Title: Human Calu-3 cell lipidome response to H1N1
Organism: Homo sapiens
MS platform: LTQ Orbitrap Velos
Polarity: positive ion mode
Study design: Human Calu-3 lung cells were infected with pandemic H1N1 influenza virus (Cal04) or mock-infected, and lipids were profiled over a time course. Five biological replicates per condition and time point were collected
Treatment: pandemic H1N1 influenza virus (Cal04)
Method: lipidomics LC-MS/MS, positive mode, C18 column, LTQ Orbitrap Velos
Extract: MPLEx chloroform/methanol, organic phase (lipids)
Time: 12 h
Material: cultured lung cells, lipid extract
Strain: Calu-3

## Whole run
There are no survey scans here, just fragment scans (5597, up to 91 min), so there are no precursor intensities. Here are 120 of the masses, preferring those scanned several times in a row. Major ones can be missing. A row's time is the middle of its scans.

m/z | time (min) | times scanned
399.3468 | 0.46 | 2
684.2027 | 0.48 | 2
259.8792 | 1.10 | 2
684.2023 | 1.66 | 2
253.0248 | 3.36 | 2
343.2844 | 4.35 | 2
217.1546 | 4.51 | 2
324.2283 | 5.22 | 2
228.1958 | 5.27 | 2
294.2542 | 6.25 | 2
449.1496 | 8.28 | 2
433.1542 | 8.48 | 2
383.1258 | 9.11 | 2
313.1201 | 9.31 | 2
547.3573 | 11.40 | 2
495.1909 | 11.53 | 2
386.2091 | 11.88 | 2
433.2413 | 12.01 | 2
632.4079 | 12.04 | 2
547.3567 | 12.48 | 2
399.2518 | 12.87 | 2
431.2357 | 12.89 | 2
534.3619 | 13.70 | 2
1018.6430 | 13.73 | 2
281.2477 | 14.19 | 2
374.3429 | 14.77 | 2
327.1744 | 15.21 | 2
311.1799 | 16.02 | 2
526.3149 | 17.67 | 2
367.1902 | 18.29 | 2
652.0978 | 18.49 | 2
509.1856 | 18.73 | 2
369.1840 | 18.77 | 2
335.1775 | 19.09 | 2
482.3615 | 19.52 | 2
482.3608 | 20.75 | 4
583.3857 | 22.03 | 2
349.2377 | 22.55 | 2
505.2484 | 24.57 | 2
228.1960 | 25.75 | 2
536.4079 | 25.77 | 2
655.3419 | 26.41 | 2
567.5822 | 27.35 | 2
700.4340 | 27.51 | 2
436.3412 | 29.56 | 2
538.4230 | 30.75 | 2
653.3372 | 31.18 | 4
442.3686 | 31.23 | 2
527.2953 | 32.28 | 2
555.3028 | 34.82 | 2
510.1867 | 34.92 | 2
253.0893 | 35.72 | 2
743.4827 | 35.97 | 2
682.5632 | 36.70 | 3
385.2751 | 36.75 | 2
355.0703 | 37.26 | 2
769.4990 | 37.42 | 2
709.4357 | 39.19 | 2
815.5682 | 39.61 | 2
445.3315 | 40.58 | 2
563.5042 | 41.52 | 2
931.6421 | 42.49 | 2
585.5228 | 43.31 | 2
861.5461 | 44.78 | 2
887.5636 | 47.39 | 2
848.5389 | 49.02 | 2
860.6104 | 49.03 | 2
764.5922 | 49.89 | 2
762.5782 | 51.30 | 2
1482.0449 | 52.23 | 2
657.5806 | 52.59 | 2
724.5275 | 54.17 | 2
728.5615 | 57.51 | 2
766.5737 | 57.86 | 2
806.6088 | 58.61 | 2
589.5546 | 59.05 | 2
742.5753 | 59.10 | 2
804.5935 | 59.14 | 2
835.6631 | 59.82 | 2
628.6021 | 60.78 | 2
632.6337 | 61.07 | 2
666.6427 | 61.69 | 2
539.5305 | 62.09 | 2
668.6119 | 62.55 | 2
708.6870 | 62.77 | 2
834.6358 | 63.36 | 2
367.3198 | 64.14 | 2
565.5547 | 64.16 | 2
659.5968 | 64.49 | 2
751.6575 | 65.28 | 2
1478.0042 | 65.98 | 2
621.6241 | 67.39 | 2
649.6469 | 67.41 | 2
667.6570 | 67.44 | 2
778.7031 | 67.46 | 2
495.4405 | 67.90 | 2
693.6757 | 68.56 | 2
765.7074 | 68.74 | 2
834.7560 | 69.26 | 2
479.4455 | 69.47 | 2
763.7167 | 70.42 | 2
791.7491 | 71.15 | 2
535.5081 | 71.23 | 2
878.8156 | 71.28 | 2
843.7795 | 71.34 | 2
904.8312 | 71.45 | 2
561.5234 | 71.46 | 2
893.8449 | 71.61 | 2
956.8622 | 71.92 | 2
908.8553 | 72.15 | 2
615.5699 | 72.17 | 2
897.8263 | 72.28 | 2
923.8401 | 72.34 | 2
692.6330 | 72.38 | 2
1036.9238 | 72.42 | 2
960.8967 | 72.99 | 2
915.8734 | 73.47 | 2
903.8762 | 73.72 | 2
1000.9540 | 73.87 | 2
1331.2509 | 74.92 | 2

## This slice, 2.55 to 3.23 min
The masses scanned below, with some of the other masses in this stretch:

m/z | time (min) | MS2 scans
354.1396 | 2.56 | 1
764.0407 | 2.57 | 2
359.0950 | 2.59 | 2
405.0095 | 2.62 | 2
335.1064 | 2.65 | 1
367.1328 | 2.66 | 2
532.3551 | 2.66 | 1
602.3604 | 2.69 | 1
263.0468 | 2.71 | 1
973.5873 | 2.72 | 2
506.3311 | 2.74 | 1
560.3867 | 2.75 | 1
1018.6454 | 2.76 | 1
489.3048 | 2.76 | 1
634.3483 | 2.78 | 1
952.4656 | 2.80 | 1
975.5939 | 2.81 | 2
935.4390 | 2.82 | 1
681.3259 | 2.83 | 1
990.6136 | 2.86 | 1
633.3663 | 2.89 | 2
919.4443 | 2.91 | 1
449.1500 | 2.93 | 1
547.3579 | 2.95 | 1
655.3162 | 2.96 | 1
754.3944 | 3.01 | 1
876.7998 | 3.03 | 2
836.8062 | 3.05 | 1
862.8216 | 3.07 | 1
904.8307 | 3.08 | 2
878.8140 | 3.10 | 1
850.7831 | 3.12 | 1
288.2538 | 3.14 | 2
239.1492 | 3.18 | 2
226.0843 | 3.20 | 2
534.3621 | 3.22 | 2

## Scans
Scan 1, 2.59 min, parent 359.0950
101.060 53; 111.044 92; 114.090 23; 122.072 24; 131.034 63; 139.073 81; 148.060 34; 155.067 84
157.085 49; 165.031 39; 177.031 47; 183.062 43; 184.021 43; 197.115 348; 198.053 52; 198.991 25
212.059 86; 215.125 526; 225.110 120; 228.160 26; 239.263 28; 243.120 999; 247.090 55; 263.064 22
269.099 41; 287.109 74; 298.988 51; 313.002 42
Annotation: Tentative formulas, best first: C13H20NaO10+, score 0.38.

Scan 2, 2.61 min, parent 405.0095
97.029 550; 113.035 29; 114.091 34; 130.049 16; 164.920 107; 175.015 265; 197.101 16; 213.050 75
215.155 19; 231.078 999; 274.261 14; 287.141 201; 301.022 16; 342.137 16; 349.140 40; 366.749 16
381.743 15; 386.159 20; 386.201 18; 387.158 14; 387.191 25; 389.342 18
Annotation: Ion formula C9H15N2O12P2+; adduct and structure open.

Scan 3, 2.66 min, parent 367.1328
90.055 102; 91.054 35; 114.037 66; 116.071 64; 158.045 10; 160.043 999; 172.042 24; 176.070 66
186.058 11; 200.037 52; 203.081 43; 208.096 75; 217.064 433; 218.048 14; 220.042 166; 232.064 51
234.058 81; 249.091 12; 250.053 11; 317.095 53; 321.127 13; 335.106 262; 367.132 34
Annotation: [M+H]+ of C17H22N2O5S, probably COC(=O)C(NC(=O)Cc1ccccc1)C1NC(C(=O)O)C(C)(C)S1. Confidence 0.72. Class: Carboxylic acids and derivatives.
Fragment ions:
367.132 precursor
335.106 C16H19N2O4S+ loss of CH4O
317.095 C16H17N2O3S+
234.058 C12H12NO2S+
232.064 C9H14NO4S+ from *C(C(=O)OC)C1NC(C(=O)O)C(C)(C)S1
220.042 C11H10NO2S+
208.096 C11H14NO3+ from *C(NC(=O)Cc1ccccc1)C(=O)OC
203.081 C11H11N2O2+
200.037 C8H10NO3S+
176.070 C10H10NO2+
160.043 C6H10NO2S+ from *C1NC(C(=O)O)C(C)(C)S1
116.071 C5H10NO2+
114.037 C5H8NS+
90.055 C3H8NO2+
Structure candidates for C17H22N2O5S [M+H]+, most likely first:
COC(=O)C(NC(=O)Cc1ccccc1)C1NC(C(=O)O)C(C)(C)S1: 72%
something else: 28%

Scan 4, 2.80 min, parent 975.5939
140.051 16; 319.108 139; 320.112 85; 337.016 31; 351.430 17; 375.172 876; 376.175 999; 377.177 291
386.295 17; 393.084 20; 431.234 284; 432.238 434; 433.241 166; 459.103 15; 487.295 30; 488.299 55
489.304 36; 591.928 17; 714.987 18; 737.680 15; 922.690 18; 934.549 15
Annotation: Best ion formula, uncertain: C58H87O8P2+. What was isolated is the M+2 isotope of that ion. Confidence 0.66.

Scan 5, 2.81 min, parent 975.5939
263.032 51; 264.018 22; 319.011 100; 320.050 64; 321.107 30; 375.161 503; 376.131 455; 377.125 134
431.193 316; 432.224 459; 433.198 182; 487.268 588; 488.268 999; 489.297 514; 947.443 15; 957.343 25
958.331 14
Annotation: Best ion formula, uncertain: C58H87O8P2+. What was isolated is the M+2 isotope of that ion. Confidence 0.68.

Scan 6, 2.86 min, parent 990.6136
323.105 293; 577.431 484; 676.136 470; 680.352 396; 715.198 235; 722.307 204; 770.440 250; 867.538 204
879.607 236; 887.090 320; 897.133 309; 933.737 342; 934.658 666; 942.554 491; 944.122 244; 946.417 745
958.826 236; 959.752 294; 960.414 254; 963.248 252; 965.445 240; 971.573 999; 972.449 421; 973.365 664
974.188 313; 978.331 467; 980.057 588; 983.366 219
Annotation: Best ion formula, uncertain: C58H90NO8P2+. Another ion of the same compound would help confirm this.

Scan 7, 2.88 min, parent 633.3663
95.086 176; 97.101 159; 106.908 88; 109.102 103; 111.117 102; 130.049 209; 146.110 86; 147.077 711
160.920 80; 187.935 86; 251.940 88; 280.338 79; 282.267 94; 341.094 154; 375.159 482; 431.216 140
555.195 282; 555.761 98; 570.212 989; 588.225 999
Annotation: By mass alone: 130.049 C5H8NO3+, 111.117 C8H15+, 109.102 C8H13+, 97.101 C7H13+, 95.086 C7H11+.

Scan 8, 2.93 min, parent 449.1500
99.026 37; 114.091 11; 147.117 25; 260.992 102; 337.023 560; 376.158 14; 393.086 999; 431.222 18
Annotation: Losses from the precursor: C4H8 to 393.086. Tentative formulas, best first: C20H25N4O6S+, score 0.09.

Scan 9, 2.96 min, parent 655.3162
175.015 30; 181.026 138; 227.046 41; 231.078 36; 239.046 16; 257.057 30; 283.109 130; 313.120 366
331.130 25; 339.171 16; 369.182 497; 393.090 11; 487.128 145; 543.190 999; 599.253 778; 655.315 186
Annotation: Losses from the precursor: C4H8 to 599.253. Tentative formulas, best first: C40H44N2NaO5+, score 0.24.

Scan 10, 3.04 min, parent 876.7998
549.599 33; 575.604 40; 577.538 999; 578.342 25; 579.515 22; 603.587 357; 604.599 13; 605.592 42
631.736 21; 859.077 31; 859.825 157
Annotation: Ion formula C55H106NO6+; adduct and structure open. A better scan would help confirm this.

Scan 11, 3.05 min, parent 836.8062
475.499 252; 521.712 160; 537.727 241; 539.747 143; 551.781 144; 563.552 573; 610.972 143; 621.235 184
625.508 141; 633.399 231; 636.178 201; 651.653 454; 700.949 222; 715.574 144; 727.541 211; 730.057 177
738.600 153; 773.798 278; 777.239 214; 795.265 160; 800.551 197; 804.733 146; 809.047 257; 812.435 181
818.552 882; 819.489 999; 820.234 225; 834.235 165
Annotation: Best ion formula, uncertain: C53H106NO5+. A better scan would help confirm this. Much of the strong signal is not assigned to this ion.

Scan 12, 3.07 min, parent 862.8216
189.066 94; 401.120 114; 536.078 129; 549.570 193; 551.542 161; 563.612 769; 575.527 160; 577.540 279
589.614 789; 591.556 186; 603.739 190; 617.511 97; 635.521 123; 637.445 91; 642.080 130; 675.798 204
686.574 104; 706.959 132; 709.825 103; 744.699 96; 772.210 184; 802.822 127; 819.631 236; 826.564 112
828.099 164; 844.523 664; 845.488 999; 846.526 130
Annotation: Best ion formula, uncertain: C55H108NO5+. A better scan would help confirm this.

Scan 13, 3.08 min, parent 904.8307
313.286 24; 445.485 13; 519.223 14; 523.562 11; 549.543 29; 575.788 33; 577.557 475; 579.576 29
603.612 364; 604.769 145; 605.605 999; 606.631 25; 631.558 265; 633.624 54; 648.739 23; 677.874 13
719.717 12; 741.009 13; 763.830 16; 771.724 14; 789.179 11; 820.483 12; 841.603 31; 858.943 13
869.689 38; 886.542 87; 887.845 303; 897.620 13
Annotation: Best ion formula, uncertain: C57H110NO6+.

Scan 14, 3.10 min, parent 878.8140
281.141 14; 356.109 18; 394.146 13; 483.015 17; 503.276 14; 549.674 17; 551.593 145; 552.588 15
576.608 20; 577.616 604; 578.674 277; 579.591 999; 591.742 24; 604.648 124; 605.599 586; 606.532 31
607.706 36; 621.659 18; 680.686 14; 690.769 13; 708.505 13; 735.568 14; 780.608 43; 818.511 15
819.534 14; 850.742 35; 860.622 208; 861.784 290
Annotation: Best ion formula, uncertain: C55H108NO6+. A better scan would help confirm this.

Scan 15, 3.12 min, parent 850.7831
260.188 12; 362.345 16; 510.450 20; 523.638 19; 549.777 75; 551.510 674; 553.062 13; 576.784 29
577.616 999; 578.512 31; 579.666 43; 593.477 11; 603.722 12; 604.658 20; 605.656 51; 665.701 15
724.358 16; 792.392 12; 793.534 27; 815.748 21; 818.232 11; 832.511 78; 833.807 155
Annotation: Best ion formula, uncertain: C53H104NO6+. Confidence 0.51.
Fragment ions:
605.656 C42H85O+

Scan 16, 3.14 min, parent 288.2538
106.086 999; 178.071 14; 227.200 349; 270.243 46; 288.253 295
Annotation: Likely Lauryl diethanolamide, CCCCCCCCCCCC(=O)N(CCO)CCO or a close isomer (C16H33NO3, [M+H]+). Confidence 0.83. Class: Fatty Acyls.
Fragment ions:
288.253 precursor
270.243 C16H32NO2+ loss of H2O
227.200 C14H27O2+ loss of C2H7NO
106.086 C4H12NO2+
Structure candidates for C16H33NO3 [M+H]+, most likely first:
Lauryl diethanolamide, CCCCCCCCCCCC(=O)N(CCO)CCO: 43%
something else: 57%

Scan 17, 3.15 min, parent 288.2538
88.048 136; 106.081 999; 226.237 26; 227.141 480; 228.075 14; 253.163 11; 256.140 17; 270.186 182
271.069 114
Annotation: Best ion formula, uncertain: C16H34NO3+. Much of the strong signal is not assigned to this ion.

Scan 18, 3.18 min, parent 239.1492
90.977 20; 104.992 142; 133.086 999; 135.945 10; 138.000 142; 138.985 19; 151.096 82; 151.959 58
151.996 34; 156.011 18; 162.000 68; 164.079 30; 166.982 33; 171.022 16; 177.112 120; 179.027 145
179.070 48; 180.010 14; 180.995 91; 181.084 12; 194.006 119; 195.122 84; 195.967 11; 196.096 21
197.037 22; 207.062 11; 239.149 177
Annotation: [M+H]+ of C10H22O6, probably pentaethylene glycol, OCCOCCOCCOCCOCCO. Confidence 0.78. Class: Organooxygen compounds. A better scan would help confirm this.
Fragment ions:
239.149 precursor
195.122 C8H19O5+ loss of C2H4O
177.112 C8H17O4+ from *CCOCCOCCOCCO
151.096 C6H15O4+ from *OCCOCCOCCO
133.086 C6H13O3+ from *CCOCCOCCO
Structure candidates for C10H22O6 [M+H]+, most likely first:
pentaethylene glycol, OCCOCCOCCOCCOCCO: 78%
something else: 22%

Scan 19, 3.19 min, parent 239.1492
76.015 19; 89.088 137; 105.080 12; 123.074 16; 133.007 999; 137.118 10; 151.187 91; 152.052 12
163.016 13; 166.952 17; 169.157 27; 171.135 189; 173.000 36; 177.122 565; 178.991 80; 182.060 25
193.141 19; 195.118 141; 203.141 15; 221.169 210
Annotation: Ion formula C10H23O6+; adduct and structure open. A better scan would help confirm this. Much of the strong signal is not assigned to this ion.

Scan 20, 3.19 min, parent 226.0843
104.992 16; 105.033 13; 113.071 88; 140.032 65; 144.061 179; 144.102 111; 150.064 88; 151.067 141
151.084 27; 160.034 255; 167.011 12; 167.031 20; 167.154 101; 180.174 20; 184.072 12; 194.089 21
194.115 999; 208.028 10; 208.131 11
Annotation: Unknown.

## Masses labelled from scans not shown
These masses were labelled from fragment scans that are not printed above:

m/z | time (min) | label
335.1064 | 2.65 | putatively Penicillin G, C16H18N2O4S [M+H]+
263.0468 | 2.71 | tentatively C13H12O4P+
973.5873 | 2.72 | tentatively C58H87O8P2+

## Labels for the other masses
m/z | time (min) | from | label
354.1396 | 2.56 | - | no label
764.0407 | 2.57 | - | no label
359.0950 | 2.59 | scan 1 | no label
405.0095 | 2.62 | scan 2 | probably C9H15N2O12P2+
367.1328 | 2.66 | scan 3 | likely COC(=O)C(NC(=O)Cc1ccccc1)C1NC(C(=O)O)C(C)(C)S1, C17H22N2O5S [M+H]+
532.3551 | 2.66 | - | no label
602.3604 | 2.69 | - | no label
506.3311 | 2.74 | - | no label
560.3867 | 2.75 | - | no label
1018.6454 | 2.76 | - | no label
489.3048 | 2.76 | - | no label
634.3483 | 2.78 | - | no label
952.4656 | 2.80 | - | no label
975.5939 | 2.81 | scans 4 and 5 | perhaps an isotope peak of C58H87O8P2+
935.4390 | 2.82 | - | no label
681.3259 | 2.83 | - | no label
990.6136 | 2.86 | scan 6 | tentatively C58H90NO8P2+
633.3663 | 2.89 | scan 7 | no label
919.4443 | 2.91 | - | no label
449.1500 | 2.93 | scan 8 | no label
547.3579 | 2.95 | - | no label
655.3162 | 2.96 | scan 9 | no label
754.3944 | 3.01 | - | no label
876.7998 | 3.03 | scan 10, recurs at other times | probably C55H106NO6+ (perhaps background, or a peak's tail)
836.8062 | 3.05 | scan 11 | tentatively C53H106NO5+ (the spectrum may be mixed)
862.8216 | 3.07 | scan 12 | tentatively C55H108NO5+
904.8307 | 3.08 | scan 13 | tentatively C57H110NO6+
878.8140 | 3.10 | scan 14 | tentatively C55H108NO6+
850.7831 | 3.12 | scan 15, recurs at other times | tentatively C53H104NO6+ (perhaps background, or a peak's tail)
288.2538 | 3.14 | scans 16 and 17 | likely Lauryl diethanolamide or an isomer, C16H33NO3 [M+H]+, usually a lab contaminant
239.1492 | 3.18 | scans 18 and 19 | likely pentaethylene glycol, C10H22O6 [M+H]+, usually a lab contaminant
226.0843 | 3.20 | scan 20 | no label
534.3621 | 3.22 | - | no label